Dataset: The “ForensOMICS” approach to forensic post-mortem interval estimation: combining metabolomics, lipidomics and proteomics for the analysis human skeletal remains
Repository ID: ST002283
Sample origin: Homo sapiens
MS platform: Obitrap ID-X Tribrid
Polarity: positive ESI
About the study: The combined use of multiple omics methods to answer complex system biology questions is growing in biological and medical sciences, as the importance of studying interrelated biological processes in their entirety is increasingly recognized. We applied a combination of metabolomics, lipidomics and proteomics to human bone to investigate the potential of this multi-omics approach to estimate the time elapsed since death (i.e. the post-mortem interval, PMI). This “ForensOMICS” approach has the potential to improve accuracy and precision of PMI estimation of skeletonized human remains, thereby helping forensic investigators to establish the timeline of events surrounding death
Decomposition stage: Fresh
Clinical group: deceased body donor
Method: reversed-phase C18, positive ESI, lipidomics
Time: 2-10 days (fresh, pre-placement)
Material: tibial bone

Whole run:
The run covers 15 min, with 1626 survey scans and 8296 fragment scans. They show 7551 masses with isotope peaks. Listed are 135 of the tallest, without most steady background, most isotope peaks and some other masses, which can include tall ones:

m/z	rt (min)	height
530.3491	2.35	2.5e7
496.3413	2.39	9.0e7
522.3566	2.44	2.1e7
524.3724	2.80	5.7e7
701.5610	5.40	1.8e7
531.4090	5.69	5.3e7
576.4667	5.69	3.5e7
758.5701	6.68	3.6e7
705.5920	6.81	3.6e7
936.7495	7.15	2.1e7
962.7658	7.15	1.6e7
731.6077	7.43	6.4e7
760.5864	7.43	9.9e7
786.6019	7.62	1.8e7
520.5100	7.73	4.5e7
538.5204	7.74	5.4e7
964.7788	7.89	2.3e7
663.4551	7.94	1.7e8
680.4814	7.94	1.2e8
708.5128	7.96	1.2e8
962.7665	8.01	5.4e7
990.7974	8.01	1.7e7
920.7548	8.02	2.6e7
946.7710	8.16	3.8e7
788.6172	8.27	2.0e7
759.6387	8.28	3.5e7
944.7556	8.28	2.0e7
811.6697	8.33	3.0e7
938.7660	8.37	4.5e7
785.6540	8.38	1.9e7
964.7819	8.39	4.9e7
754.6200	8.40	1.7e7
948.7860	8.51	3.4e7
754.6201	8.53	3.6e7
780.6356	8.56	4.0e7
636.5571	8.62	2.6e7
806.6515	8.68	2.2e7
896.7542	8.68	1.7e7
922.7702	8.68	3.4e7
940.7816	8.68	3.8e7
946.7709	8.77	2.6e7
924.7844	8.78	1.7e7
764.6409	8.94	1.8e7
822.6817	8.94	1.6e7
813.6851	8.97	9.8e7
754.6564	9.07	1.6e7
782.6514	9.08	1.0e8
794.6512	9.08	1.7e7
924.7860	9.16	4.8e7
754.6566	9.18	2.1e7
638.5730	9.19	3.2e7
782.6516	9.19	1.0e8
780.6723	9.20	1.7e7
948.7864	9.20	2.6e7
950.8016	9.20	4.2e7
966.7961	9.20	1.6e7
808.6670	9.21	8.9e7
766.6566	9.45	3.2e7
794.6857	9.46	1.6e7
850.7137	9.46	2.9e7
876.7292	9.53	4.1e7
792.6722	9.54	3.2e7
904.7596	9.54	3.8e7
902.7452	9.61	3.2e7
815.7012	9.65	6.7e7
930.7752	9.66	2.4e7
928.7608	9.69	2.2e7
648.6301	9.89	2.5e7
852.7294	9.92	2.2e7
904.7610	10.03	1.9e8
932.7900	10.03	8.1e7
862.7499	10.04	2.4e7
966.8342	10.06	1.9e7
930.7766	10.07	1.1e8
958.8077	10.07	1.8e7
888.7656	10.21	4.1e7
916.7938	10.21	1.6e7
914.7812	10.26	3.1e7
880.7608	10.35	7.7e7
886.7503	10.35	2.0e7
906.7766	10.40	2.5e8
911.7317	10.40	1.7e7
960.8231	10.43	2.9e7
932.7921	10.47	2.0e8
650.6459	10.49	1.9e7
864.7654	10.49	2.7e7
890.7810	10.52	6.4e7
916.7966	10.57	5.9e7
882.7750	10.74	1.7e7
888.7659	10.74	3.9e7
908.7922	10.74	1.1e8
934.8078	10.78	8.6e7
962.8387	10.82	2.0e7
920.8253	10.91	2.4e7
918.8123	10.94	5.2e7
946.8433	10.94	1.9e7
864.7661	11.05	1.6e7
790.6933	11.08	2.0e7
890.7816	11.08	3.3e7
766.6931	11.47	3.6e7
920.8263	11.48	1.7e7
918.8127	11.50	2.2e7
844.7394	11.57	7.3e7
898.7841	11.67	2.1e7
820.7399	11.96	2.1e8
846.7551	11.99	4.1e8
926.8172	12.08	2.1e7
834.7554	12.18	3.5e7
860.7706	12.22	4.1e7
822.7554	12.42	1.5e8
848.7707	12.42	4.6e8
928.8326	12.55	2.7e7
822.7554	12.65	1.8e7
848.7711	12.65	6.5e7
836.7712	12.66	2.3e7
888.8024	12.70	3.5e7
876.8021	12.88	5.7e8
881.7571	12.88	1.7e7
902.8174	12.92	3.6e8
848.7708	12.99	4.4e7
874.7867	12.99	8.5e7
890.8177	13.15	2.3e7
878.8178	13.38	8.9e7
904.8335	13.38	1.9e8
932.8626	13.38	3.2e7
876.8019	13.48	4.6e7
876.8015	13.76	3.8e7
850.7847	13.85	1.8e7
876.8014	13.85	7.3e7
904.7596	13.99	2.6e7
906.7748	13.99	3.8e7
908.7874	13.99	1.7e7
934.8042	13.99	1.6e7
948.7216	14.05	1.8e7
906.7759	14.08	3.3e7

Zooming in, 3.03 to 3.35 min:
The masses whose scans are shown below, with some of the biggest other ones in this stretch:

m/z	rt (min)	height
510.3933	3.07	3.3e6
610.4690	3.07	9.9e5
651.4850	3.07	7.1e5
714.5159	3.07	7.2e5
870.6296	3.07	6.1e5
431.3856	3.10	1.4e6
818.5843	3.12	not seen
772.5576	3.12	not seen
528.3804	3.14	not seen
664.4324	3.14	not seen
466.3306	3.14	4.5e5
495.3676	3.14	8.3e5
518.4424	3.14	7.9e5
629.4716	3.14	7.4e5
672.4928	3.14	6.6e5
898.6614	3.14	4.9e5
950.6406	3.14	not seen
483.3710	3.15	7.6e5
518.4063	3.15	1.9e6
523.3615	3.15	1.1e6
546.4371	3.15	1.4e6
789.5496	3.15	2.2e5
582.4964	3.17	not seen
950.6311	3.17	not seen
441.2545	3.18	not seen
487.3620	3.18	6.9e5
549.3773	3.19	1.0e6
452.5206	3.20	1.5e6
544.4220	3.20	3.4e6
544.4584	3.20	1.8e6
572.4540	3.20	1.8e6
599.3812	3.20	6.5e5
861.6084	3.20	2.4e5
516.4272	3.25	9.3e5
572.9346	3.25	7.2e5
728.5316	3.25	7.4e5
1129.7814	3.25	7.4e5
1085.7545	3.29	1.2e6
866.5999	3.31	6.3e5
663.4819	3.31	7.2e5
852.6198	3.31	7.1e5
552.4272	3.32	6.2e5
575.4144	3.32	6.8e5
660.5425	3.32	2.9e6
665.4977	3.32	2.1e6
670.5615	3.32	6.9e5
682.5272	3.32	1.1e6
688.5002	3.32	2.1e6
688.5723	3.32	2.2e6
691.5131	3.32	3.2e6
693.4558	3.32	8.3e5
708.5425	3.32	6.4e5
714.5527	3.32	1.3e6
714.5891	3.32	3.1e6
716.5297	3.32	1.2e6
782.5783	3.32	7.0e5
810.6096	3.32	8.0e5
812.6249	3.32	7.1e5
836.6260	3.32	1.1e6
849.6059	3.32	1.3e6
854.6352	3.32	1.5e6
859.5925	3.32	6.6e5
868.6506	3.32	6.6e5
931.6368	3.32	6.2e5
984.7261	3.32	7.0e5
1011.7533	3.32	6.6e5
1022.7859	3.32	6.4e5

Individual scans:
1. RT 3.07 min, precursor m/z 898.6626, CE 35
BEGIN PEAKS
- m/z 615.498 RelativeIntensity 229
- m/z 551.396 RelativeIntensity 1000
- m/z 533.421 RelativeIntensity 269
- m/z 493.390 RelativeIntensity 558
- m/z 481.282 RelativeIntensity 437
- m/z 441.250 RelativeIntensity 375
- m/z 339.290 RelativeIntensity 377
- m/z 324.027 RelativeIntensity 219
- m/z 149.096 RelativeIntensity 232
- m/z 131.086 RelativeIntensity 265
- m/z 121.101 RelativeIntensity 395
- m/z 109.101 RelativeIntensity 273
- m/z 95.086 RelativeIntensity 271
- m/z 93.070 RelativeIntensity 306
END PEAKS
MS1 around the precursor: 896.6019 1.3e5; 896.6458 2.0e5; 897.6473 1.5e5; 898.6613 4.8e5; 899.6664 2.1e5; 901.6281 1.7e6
Fragments with one fitting formula: 149.096 C10H13O+, 131.086 C10H11+, 109.101 C8H13+, 95.086 C7H11+, 93.070 C7H9+.

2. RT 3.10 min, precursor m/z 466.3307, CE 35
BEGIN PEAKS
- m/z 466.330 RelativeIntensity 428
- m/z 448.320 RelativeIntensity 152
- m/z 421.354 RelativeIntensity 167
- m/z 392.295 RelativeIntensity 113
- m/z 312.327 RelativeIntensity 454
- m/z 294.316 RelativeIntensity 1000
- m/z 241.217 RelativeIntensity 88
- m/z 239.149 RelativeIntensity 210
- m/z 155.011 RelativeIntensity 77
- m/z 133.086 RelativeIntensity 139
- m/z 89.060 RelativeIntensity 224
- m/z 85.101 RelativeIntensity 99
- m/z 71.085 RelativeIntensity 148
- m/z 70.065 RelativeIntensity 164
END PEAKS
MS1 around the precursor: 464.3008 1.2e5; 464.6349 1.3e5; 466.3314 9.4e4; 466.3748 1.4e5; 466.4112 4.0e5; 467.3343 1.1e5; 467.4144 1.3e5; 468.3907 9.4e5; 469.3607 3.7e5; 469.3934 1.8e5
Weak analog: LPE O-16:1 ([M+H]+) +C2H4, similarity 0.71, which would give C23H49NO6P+. Fragments with one fitting formula: 89.060 C4H9O2+, 85.101 C6H13+, 71.085 C5H11+, 70.065 C4H8N+. Commonly read as 89.060 (polyethylene glycol unit), 70.065 (proline immonium), though other structures fit. The spectrum may be mixed.

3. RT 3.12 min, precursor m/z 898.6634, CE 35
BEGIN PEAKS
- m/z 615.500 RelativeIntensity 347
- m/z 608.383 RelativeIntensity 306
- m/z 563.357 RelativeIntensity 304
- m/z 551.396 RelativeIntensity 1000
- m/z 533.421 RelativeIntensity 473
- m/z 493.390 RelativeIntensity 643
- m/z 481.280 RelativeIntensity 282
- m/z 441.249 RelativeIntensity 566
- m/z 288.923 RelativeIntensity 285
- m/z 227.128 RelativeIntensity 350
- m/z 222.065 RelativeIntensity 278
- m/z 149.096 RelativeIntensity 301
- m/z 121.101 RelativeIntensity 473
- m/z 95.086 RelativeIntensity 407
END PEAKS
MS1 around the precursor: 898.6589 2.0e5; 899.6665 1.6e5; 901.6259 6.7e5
Fragments with one fitting formula: 149.096 C10H13O+, 95.086 C7H11+.

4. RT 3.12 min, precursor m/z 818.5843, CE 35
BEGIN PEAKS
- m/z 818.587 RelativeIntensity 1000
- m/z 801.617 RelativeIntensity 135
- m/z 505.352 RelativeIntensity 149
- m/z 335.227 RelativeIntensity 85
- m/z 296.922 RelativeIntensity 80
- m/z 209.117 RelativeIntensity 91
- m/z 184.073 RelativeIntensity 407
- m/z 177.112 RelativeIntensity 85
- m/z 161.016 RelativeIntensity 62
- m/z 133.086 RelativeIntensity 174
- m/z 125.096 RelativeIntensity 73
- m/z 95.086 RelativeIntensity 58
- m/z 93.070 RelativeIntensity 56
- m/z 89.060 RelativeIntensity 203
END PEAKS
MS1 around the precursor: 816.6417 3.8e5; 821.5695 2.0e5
A weak lead: PC 36:3;O2, C44H82NO10P, [M+H]+. What was isolated is the M+2 isotope of that ion.

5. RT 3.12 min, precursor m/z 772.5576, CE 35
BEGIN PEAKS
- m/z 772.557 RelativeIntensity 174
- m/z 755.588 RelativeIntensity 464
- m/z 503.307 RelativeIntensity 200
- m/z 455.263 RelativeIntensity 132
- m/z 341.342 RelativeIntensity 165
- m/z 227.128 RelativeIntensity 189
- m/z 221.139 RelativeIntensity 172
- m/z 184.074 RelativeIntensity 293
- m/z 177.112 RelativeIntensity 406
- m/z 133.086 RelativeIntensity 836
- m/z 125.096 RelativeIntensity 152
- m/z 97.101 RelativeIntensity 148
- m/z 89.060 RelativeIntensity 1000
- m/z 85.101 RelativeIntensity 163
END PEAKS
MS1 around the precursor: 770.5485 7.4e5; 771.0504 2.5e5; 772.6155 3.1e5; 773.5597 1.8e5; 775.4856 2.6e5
Fragments with one fitting formula: 125.096 C8H13O+, 97.101 C7H13+, 89.060 C4H9O2+, 85.101 C6H13+. Commonly read as 89.060 (polyethylene glycol unit), though other structures fit.

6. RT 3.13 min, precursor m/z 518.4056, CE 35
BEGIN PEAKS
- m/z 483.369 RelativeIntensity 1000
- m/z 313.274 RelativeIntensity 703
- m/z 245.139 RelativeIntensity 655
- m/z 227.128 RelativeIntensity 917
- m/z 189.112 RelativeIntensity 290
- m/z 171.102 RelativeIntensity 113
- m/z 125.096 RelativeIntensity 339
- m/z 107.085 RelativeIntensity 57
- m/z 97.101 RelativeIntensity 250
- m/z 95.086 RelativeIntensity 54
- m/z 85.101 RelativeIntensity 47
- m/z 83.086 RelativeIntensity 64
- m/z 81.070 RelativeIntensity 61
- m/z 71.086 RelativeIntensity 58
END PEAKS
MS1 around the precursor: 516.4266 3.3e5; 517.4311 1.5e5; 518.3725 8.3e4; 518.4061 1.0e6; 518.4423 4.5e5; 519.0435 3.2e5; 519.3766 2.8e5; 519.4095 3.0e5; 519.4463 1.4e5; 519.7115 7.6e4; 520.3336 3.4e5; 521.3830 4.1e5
Best ion formula, uncertain: C28H56NO7+.
Peak assignments:
71.086: C5H11+
81.070: C6H9+
83.086: C6H11+
85.101: C6H13+
95.086: C7H11+
97.101: C7H13+
107.085: C8H11+
125.096: C8H13O+
171.102: C9H15O3+
189.112: C9H17O4+
227.128: C12H19O4+
245.139: C12H21O5+
313.274: C19H37O3+
483.369: C28H51O6+ loss of H2O + NH3

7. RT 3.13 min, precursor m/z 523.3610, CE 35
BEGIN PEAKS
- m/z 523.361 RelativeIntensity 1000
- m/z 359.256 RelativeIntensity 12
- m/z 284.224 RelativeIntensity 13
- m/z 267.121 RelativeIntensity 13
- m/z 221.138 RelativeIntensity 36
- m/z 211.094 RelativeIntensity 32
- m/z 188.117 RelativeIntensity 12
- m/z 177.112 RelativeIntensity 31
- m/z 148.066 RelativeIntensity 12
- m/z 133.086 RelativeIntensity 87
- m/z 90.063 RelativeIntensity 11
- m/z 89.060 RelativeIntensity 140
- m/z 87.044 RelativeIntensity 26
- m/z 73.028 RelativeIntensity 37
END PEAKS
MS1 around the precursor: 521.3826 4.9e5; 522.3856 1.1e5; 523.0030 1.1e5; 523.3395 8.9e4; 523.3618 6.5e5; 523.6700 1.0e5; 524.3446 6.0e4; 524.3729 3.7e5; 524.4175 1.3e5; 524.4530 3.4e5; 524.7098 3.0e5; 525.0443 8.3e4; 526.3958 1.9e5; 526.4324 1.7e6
Comes out with scan 6, and together they fit one molecule, C28H52O7, as [M+NH4]+ there and [M+Na]+ here. That would make the ion C28H52NaO7+.
Peak assignments:
73.028: C3H5O2+
87.044: C4H7O2+
211.094: C9H16NaO4+
267.121: C12H20NaO5+
359.256: C21H36NaO3+ loss of C7H16O4
523.361: C28H52NaO7+ (precursor)

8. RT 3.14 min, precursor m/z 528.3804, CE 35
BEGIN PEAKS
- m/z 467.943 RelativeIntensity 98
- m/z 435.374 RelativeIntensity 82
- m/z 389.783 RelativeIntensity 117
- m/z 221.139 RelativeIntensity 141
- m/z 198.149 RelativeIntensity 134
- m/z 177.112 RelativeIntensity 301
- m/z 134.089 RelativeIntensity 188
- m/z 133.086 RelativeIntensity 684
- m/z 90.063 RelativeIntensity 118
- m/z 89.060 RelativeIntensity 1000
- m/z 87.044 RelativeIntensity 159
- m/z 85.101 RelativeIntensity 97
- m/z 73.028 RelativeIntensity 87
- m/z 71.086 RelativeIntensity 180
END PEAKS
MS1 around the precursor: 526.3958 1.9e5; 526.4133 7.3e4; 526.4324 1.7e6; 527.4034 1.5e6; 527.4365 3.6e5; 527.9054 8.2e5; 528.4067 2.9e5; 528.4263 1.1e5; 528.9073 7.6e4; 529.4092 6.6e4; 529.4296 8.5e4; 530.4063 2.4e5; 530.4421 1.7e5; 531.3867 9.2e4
Fragments with one fitting formula: 89.060 C4H9O2+, 87.044 C4H7O2+, 85.101 C6H13+, 73.028 C3H5O2+, 71.086 C5H11+. Commonly read as 89.060 (polyethylene glycol unit), though other structures fit.

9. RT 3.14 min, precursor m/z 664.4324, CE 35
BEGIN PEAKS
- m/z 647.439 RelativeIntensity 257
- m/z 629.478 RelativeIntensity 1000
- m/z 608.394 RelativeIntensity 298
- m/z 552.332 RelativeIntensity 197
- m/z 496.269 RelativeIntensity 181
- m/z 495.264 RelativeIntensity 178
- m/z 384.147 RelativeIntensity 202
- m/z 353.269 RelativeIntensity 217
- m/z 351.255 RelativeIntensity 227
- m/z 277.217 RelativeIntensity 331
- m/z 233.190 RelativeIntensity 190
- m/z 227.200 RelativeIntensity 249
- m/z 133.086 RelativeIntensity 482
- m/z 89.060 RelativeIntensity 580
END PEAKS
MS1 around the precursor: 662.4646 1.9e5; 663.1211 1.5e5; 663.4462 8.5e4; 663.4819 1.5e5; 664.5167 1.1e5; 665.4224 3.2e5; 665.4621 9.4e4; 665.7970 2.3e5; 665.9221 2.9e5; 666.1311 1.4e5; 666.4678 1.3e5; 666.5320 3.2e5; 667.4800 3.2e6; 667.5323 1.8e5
Best ion formula, uncertain: C30H66NO12S+. The call may need more than this one scan.

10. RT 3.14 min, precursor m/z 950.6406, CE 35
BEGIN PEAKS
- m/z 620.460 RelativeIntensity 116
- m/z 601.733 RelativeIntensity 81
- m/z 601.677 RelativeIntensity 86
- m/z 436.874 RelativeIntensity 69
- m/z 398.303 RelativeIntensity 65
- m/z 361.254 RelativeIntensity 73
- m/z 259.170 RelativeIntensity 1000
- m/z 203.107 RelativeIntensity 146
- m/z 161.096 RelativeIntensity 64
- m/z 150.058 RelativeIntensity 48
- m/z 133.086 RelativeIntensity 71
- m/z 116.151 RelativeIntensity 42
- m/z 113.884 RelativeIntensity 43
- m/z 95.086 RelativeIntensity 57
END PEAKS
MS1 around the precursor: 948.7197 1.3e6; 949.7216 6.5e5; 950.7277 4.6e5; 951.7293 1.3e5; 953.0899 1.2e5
Fragments with one fitting formula: 95.086 C7H11+.

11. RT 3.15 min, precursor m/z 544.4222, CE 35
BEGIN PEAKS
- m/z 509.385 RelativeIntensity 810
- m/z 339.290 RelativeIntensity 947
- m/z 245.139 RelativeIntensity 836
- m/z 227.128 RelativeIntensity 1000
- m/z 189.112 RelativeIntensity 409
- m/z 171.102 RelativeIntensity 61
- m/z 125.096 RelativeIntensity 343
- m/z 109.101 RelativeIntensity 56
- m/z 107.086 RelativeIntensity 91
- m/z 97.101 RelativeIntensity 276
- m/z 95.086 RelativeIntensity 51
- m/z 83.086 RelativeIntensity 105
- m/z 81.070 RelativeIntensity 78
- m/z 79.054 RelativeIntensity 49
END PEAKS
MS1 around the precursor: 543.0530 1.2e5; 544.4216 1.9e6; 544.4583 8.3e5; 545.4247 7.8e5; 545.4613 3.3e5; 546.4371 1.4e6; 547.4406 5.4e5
Best ion formula, uncertain: C30H58NO7+.
Peak assignments:
79.054: C6H7+
81.070: C6H9+
83.086: C6H11+
95.086: C7H11+
97.101: C7H13+
107.086: C8H11+
109.101: C8H13+
125.096: C8H13O+
171.102: C9H15O3+
189.112: C9H17O4+
227.128: C12H19O4+
245.139: C12H21O5+
339.290: C21H39O3+
509.385: C30H53O6+ loss of H2O + NH3

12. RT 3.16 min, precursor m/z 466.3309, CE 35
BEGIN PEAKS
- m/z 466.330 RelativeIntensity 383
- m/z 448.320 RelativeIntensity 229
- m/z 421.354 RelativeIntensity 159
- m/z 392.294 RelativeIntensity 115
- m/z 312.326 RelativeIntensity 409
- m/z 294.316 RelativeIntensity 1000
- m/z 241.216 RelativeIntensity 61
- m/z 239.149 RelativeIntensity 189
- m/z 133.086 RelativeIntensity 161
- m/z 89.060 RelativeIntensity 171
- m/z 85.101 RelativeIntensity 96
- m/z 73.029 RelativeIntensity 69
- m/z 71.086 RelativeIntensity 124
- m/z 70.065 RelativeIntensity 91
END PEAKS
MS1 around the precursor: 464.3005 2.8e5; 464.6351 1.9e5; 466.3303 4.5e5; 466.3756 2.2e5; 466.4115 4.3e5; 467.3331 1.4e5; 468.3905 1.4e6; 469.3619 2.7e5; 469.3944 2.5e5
Ion C23H49NO6P+, likely [M+H]+ of C23H48NO6P; structure open. The spectrum may be mixed.
Peak assignments:
70.065: C4H8N+
71.086: C5H11+
73.029: C3H5O2+
85.101: C6H13+
241.216: C15H29O2+
294.316: C20H40N+ loss of C3H9O6P
312.326: C20H42NO+ loss of C3H7O5P
392.294: C20H43NO4P+ loss of C3H6O2
448.320: C23H47NO5P+ loss of H2O
466.330: C23H49NO6P+ (precursor)
Chance of each structure for C23H48NO6P [M+H]+:
CCCCCCCCC=CCCCCCCCCNCCOP(=O)(O)OCC(O)CO (in silico) 0.11
CCCCCCCCC=CCCCCCCCCC(CN)OP(=O)(O)OCC(O)CO 0.06
other 0.83

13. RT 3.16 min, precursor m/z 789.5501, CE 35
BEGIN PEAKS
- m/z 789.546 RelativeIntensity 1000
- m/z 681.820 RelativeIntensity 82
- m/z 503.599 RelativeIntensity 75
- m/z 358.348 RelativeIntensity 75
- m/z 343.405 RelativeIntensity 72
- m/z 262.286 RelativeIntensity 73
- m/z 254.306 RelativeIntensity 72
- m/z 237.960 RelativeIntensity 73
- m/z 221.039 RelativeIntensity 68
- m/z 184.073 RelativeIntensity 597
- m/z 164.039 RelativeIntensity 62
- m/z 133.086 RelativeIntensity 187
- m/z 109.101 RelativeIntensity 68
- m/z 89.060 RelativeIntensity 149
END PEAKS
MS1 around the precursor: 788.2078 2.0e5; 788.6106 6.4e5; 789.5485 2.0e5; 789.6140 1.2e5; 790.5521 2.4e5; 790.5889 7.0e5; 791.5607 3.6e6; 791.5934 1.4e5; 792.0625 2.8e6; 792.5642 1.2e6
Fragments with one fitting formula: 109.101 C8H13+, 89.060 C4H9O2+. Commonly read as 89.060 (polyethylene glycol unit), though other structures fit.

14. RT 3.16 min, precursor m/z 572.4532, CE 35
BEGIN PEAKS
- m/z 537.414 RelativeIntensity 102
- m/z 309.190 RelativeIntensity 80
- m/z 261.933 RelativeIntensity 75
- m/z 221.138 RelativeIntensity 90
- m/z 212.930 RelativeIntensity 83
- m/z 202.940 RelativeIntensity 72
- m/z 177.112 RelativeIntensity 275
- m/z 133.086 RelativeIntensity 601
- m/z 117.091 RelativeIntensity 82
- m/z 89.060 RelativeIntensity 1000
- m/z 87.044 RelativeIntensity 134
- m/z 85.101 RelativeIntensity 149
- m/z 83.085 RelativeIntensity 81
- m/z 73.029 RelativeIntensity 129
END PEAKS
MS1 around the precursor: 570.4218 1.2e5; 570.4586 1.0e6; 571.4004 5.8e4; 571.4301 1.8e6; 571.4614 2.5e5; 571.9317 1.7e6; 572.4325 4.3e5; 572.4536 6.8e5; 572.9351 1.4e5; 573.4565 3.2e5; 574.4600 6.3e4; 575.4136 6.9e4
Formula candidates: C32H62NO7+ 0.90. If C32H62NO7+: assigned ions: 537.414 C32H57O6+, 309.190 C14H29O7+, 117.091 C6H13O2+, 87.044 C4H7O2+, 85.101 C6H13+, 83.085 C6H11+, 73.029 C3H5O2+. The spectrum may be mixed.

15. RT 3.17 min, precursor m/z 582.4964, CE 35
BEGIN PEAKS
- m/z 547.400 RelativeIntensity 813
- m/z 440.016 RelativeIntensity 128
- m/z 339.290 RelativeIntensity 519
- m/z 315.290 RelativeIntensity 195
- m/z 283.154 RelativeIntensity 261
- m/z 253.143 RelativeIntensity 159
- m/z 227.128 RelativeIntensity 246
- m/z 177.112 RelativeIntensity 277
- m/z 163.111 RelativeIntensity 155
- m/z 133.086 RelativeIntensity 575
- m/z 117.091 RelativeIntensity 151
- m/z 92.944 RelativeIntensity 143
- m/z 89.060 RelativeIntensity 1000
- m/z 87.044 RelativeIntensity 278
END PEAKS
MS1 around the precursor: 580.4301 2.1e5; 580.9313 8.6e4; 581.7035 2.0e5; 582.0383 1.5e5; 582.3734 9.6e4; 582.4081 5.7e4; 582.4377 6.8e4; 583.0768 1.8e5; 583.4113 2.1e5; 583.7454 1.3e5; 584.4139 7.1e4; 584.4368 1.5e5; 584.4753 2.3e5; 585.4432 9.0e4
Ion C31H68NO8+, likely [M+NH4]+ of C31H64O8; structure open. A better scan would help confirm this.
Peak assignments:
87.044: C4H7O2+
117.091: C6H13O2+
163.111: C11H15O+
227.128: C12H19O4+
253.143: C14H21O4+
315.290: C19H39O3+
Chance of each structure for C31H64O8 [M+NH4]+:
CCCCCCCCCCCCCCCCCOCCOCCOCCOCCOCCOCCOCCO 0.28
CCCCCCCCCCCCOCCOCCOCCOCCOCCOCCOCCOCCCCC 0.08
other 0.64

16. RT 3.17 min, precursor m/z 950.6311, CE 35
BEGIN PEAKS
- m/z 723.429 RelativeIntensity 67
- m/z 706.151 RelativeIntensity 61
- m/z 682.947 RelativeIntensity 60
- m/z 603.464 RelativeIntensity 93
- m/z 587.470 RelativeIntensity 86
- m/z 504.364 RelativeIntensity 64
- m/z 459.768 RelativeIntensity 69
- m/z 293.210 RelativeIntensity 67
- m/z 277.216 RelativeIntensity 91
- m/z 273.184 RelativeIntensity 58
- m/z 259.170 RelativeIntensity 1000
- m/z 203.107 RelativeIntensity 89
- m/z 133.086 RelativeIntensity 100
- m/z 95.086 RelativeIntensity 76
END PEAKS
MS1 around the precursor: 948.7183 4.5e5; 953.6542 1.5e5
Fragments with one fitting formula: 95.086 C7H11+.

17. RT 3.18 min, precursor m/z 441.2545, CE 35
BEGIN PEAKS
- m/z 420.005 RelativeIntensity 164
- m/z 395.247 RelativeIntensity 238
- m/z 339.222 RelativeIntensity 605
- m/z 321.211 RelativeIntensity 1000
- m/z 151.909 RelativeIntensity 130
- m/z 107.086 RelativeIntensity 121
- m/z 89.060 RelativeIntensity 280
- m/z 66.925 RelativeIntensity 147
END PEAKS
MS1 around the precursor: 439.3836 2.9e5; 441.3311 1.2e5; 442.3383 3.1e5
Formula candidates: C20H43O6P2+ 0.17; C21H37N4O4S+ 0.13. Fragments with one fitting formula: 107.086 C8H11+, 89.060 C4H9O2+. Commonly read as 89.060 (polyethylene glycol unit), though other structures fit.

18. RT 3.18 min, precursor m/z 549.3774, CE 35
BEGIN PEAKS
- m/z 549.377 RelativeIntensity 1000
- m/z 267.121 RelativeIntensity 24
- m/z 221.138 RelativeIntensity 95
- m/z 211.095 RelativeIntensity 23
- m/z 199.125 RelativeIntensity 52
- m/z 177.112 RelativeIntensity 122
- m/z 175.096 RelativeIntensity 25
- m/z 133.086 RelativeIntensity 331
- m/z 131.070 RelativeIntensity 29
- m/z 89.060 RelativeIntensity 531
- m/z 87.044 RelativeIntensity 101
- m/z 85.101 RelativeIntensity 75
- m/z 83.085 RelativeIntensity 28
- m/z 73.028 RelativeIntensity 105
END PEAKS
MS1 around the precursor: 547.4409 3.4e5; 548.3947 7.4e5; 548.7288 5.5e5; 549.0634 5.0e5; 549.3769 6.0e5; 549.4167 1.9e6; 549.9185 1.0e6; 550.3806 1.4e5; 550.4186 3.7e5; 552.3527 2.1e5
Best ion formula, uncertain: C30H54NaO7+. The spectrum may be mixed.
Peak assignments:
73.028: C3H5O2+
83.085: C6H11+
85.101: C6H13+
87.044: C4H7O2+
131.070: C6H11O3+
175.096: C8H15O4+
211.095: C9H16NaO4+
267.121: C12H20NaO5+
549.377: C30H54NaO7+ (precursor)

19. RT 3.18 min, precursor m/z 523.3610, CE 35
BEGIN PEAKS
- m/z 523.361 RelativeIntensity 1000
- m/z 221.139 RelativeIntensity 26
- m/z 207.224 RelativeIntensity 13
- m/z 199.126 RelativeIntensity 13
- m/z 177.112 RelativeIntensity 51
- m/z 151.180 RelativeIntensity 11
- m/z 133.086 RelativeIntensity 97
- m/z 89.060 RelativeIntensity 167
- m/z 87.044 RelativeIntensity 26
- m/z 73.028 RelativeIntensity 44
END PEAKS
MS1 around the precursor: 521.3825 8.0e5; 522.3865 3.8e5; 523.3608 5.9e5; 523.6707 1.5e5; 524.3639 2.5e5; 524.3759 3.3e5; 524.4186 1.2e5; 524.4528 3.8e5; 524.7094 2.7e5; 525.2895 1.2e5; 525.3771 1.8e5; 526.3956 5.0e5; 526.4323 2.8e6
Elutes with scan 6, and the two masses fit one molecule, C28H52O7, as [M+NH4]+ there and [M+Na]+ here. That would make the ion C28H52NaO7+.
Peak assignments:
73.028: C3H5O2+
87.044: C4H7O2+
523.361: C28H52NaO7+ (precursor)

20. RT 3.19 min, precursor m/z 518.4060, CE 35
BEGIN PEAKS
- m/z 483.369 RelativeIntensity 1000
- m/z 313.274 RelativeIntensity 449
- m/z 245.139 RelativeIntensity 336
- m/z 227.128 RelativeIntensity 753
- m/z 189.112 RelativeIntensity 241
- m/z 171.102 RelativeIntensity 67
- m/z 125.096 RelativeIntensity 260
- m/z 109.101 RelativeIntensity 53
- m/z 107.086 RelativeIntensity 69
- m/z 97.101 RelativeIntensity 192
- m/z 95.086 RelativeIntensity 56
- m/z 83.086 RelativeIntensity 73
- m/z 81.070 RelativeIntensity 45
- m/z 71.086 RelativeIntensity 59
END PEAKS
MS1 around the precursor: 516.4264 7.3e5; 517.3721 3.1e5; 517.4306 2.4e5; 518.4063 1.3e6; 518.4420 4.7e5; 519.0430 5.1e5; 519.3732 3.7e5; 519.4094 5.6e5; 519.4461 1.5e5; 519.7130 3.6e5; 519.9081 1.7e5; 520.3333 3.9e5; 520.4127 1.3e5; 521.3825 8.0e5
Best ion formula, uncertain: C28H56NO7+.
Peak assignments:
71.086: C5H11+
81.070: C6H9+
83.086: C6H11+
95.086: C7H11+
97.101: C7H13+
107.086: C8H11+
109.101: C8H13+
125.096: C8H13O+
171.102: C9H15O3+
189.112: C9H17O4+
227.128: C12H19O4+
245.139: C12H21O5+
313.274: C19H37O3+
483.369: C28H51O6+ loss of H2O + NH3

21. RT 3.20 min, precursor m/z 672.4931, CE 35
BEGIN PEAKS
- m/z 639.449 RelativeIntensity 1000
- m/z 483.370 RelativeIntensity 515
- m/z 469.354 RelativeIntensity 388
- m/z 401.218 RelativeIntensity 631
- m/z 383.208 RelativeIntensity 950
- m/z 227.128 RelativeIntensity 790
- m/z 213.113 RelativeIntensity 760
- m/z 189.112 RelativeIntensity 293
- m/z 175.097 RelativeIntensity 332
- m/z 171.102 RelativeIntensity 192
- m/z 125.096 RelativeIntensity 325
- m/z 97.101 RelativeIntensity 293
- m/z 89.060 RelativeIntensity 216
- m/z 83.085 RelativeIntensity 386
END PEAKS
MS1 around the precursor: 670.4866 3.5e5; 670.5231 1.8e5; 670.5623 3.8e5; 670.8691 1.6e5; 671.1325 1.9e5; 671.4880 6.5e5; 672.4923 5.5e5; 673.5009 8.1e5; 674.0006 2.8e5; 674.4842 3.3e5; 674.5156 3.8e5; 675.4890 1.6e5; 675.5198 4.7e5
Fragments with one fitting formula: 171.102 C9H15O3+, 125.096 C8H13O+, 97.101 C7H13+, 89.060 C4H9O2+, 83.085 C6H11+. Commonly read as 89.060 (polyethylene glycol unit), though other structures fit.

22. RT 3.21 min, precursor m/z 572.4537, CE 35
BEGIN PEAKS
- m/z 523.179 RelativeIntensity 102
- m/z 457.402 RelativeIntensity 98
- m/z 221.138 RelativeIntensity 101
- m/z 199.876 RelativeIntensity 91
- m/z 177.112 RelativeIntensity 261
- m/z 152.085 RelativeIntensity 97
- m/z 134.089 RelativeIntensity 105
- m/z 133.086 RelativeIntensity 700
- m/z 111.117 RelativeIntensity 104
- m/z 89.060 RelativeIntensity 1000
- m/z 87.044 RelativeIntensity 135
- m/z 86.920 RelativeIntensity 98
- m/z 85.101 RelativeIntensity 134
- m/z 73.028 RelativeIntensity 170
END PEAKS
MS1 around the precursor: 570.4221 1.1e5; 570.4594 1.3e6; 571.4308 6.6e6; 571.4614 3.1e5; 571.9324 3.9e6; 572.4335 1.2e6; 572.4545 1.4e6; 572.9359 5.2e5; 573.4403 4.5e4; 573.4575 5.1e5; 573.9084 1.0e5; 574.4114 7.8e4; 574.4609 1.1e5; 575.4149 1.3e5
Formula candidates: C32H62NO7+ 0.66. If C32H62NO7+: assigned ions: 457.402 C31H53O2+, 111.117 C8H15+, 87.044 C4H7O2+, 85.101 C6H13+, 73.028 C3H5O2+. The spectrum may be mixed.

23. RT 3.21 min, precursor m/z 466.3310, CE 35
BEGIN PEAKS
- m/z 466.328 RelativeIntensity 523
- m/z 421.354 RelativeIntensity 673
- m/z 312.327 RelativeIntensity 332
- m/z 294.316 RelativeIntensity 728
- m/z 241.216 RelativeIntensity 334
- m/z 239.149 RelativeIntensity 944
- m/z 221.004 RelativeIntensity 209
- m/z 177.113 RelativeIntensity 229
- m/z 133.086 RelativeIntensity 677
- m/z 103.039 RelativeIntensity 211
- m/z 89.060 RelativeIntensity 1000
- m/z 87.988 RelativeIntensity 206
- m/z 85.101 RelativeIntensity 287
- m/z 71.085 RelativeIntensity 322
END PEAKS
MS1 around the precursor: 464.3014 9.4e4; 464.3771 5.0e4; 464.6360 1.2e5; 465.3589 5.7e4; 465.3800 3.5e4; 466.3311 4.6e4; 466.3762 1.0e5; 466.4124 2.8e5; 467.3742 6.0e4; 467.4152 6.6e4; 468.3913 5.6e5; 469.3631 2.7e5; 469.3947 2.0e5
Probably LPE O-18:1, C23H48NO6P, as [M+H]+. A better scan would help confirm this. The spectrum may be mixed.
Peak assignments:
71.085: C5H11+
85.101: C6H13+
103.039: C4H7O3+
241.216: C15H29O2+
294.316: C20H40N+ loss of C3H9O6P
312.327: C20H42NO+ loss of C3H7O5P
466.328: C23H49NO6P+ (precursor)

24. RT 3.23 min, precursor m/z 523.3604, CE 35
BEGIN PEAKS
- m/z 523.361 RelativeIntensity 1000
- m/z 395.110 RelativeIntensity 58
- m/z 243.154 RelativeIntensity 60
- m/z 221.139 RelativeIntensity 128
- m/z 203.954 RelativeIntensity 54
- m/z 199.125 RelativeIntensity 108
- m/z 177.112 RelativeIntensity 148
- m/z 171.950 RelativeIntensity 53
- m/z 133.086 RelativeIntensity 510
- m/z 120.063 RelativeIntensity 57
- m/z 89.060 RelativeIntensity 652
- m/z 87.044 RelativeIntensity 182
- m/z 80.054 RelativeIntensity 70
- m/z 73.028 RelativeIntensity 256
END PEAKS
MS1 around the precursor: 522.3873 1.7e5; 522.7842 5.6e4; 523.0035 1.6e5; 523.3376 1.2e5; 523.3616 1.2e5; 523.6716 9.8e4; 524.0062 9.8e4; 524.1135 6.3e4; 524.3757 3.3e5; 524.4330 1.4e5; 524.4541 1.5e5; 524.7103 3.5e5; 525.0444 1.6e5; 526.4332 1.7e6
Elutes with scan 6, and the two masses fit one molecule, C28H52O7, as [M+NH4]+ there and [M+Na]+ here. The ion is then C28H52NaO7+.
Peak assignments:
73.028: C3H5O2+
87.044: C4H7O2+
523.361: C28H52NaO7+ (precursor)

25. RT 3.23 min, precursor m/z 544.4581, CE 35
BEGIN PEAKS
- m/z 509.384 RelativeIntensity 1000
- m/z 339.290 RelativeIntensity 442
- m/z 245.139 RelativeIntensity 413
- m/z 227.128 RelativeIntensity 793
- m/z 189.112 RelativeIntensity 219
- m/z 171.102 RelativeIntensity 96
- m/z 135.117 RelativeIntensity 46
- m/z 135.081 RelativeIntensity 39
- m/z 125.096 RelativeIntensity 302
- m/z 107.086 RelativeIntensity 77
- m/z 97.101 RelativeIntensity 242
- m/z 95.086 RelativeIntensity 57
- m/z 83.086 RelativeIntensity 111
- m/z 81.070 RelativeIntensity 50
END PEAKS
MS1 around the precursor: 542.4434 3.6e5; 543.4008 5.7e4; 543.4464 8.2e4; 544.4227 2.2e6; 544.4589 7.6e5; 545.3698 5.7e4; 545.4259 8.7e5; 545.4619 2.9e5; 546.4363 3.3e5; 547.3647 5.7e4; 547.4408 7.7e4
Fragments with one fitting formula: 171.102 C9H15O3+, 125.096 C8H13O+, 107.086 C8H11+, 97.101 C7H13+, 95.086 C7H11+, 83.086 C6H11+, 81.070 C6H9+. The spectrum may be mixed.

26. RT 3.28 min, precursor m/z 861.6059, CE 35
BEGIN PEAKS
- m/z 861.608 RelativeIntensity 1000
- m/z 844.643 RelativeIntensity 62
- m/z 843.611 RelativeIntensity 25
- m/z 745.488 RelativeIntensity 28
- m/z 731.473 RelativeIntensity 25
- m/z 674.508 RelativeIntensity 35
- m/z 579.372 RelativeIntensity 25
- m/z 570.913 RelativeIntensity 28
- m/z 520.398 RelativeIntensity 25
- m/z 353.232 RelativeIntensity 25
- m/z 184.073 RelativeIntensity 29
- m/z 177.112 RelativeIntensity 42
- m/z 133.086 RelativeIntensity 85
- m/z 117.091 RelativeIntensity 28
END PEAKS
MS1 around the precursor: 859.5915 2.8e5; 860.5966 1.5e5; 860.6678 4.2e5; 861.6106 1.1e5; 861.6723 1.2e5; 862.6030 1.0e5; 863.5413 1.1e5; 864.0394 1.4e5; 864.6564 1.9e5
Fragments with one fitting formula: 117.091 C6H13O2+. The spectrum may be mixed.

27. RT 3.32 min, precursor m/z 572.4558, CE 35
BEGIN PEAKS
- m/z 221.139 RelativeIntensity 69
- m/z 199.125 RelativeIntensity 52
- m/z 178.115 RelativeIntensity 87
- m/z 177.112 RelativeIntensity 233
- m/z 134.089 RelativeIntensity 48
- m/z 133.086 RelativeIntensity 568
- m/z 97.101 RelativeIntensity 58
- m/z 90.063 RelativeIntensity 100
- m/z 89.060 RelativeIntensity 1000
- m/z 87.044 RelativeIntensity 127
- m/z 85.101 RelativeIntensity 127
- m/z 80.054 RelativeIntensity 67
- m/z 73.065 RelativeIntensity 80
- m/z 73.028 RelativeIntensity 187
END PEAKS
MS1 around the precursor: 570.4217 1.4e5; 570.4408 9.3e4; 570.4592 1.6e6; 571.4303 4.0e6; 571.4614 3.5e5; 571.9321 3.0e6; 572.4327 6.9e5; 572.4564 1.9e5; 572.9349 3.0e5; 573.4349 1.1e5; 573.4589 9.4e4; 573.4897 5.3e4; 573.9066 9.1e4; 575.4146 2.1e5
Fragments with one fitting formula: 97.101 C7H13+, 89.060 C4H9O2+, 87.044 C4H7O2+, 85.101 C6H13+, 73.065 C4H9O+, 73.028 C3H5O2+. Commonly read as 89.060 (polyethylene glycol unit), though other structures fit. The spectrum may be mixed.

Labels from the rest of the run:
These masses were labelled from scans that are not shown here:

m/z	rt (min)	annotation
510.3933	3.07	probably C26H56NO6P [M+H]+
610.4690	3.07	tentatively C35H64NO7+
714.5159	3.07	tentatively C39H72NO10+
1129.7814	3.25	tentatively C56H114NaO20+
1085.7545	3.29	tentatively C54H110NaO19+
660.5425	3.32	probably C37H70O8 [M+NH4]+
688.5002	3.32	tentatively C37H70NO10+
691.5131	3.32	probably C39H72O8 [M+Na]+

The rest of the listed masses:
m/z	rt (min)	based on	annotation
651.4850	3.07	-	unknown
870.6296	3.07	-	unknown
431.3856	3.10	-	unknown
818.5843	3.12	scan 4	perhaps an isotope peak of C44H83NO10P+ (not in the survey scan, so doubtful)
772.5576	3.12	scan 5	unknown
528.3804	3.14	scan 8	unknown
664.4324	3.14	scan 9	tentatively C30H66NO12S+ (not in the survey scan, so doubtful)
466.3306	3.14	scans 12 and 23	likely LPE O-18:1, C23H48NO6P [M+H]+ (the spectrum may be mixed)
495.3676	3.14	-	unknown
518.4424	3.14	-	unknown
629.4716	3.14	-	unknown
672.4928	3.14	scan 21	unknown
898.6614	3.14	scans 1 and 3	unknown
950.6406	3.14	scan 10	unknown
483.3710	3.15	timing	probably [M+H-H2O]+ of the molecule that gives 518.4063 (tentatively C28H52O7)
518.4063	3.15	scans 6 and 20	tentatively C28H56NO7+, which with 523.3615 and 483.3710 fits [M+NH4]+ of C28H52O7
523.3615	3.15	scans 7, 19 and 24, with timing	probably [M+Na]+ of the molecule that gives 518.4063 (tentatively C28H52O7)
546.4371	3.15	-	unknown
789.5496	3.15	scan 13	unknown
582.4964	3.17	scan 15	probably C31H64O8 [M+NH4]+ (not in the survey scan, so doubtful)
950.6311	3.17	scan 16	unknown
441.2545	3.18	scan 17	unknown
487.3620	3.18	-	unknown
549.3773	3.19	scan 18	tentatively C30H54NaO7+ (the spectrum may be mixed)
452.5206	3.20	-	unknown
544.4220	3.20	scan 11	tentatively C30H58NO7+
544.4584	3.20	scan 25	unknown
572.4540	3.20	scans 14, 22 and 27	unknown
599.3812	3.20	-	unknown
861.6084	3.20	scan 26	unknown
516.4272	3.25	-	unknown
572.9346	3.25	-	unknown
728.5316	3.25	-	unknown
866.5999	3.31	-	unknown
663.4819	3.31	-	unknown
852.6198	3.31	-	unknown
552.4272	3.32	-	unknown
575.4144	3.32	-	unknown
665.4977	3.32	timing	probably [M+Na]+ of the molecule that gives 660.5425 (C37H70O8)
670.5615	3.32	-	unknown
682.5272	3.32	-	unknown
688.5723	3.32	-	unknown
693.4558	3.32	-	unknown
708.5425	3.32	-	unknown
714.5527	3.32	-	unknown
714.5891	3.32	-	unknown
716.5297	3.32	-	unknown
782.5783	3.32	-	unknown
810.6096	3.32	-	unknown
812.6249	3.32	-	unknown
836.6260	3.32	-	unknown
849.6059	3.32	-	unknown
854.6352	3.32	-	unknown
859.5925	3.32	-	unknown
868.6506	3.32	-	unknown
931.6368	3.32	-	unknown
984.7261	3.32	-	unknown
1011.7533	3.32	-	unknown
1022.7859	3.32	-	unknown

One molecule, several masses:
- At 3.15 min, 3 masses probably come from one molecule, C28H52O7: 518.4063 [M+NH4]+, 523.3615 [M+Na]+ and 483.3710 [M+H-H2O]+.
- At 3.32 min, 2 masses probably come from one molecule, C37H70O8: 660.5425 [M+NH4]+ and 665.4977 [M+Na]+.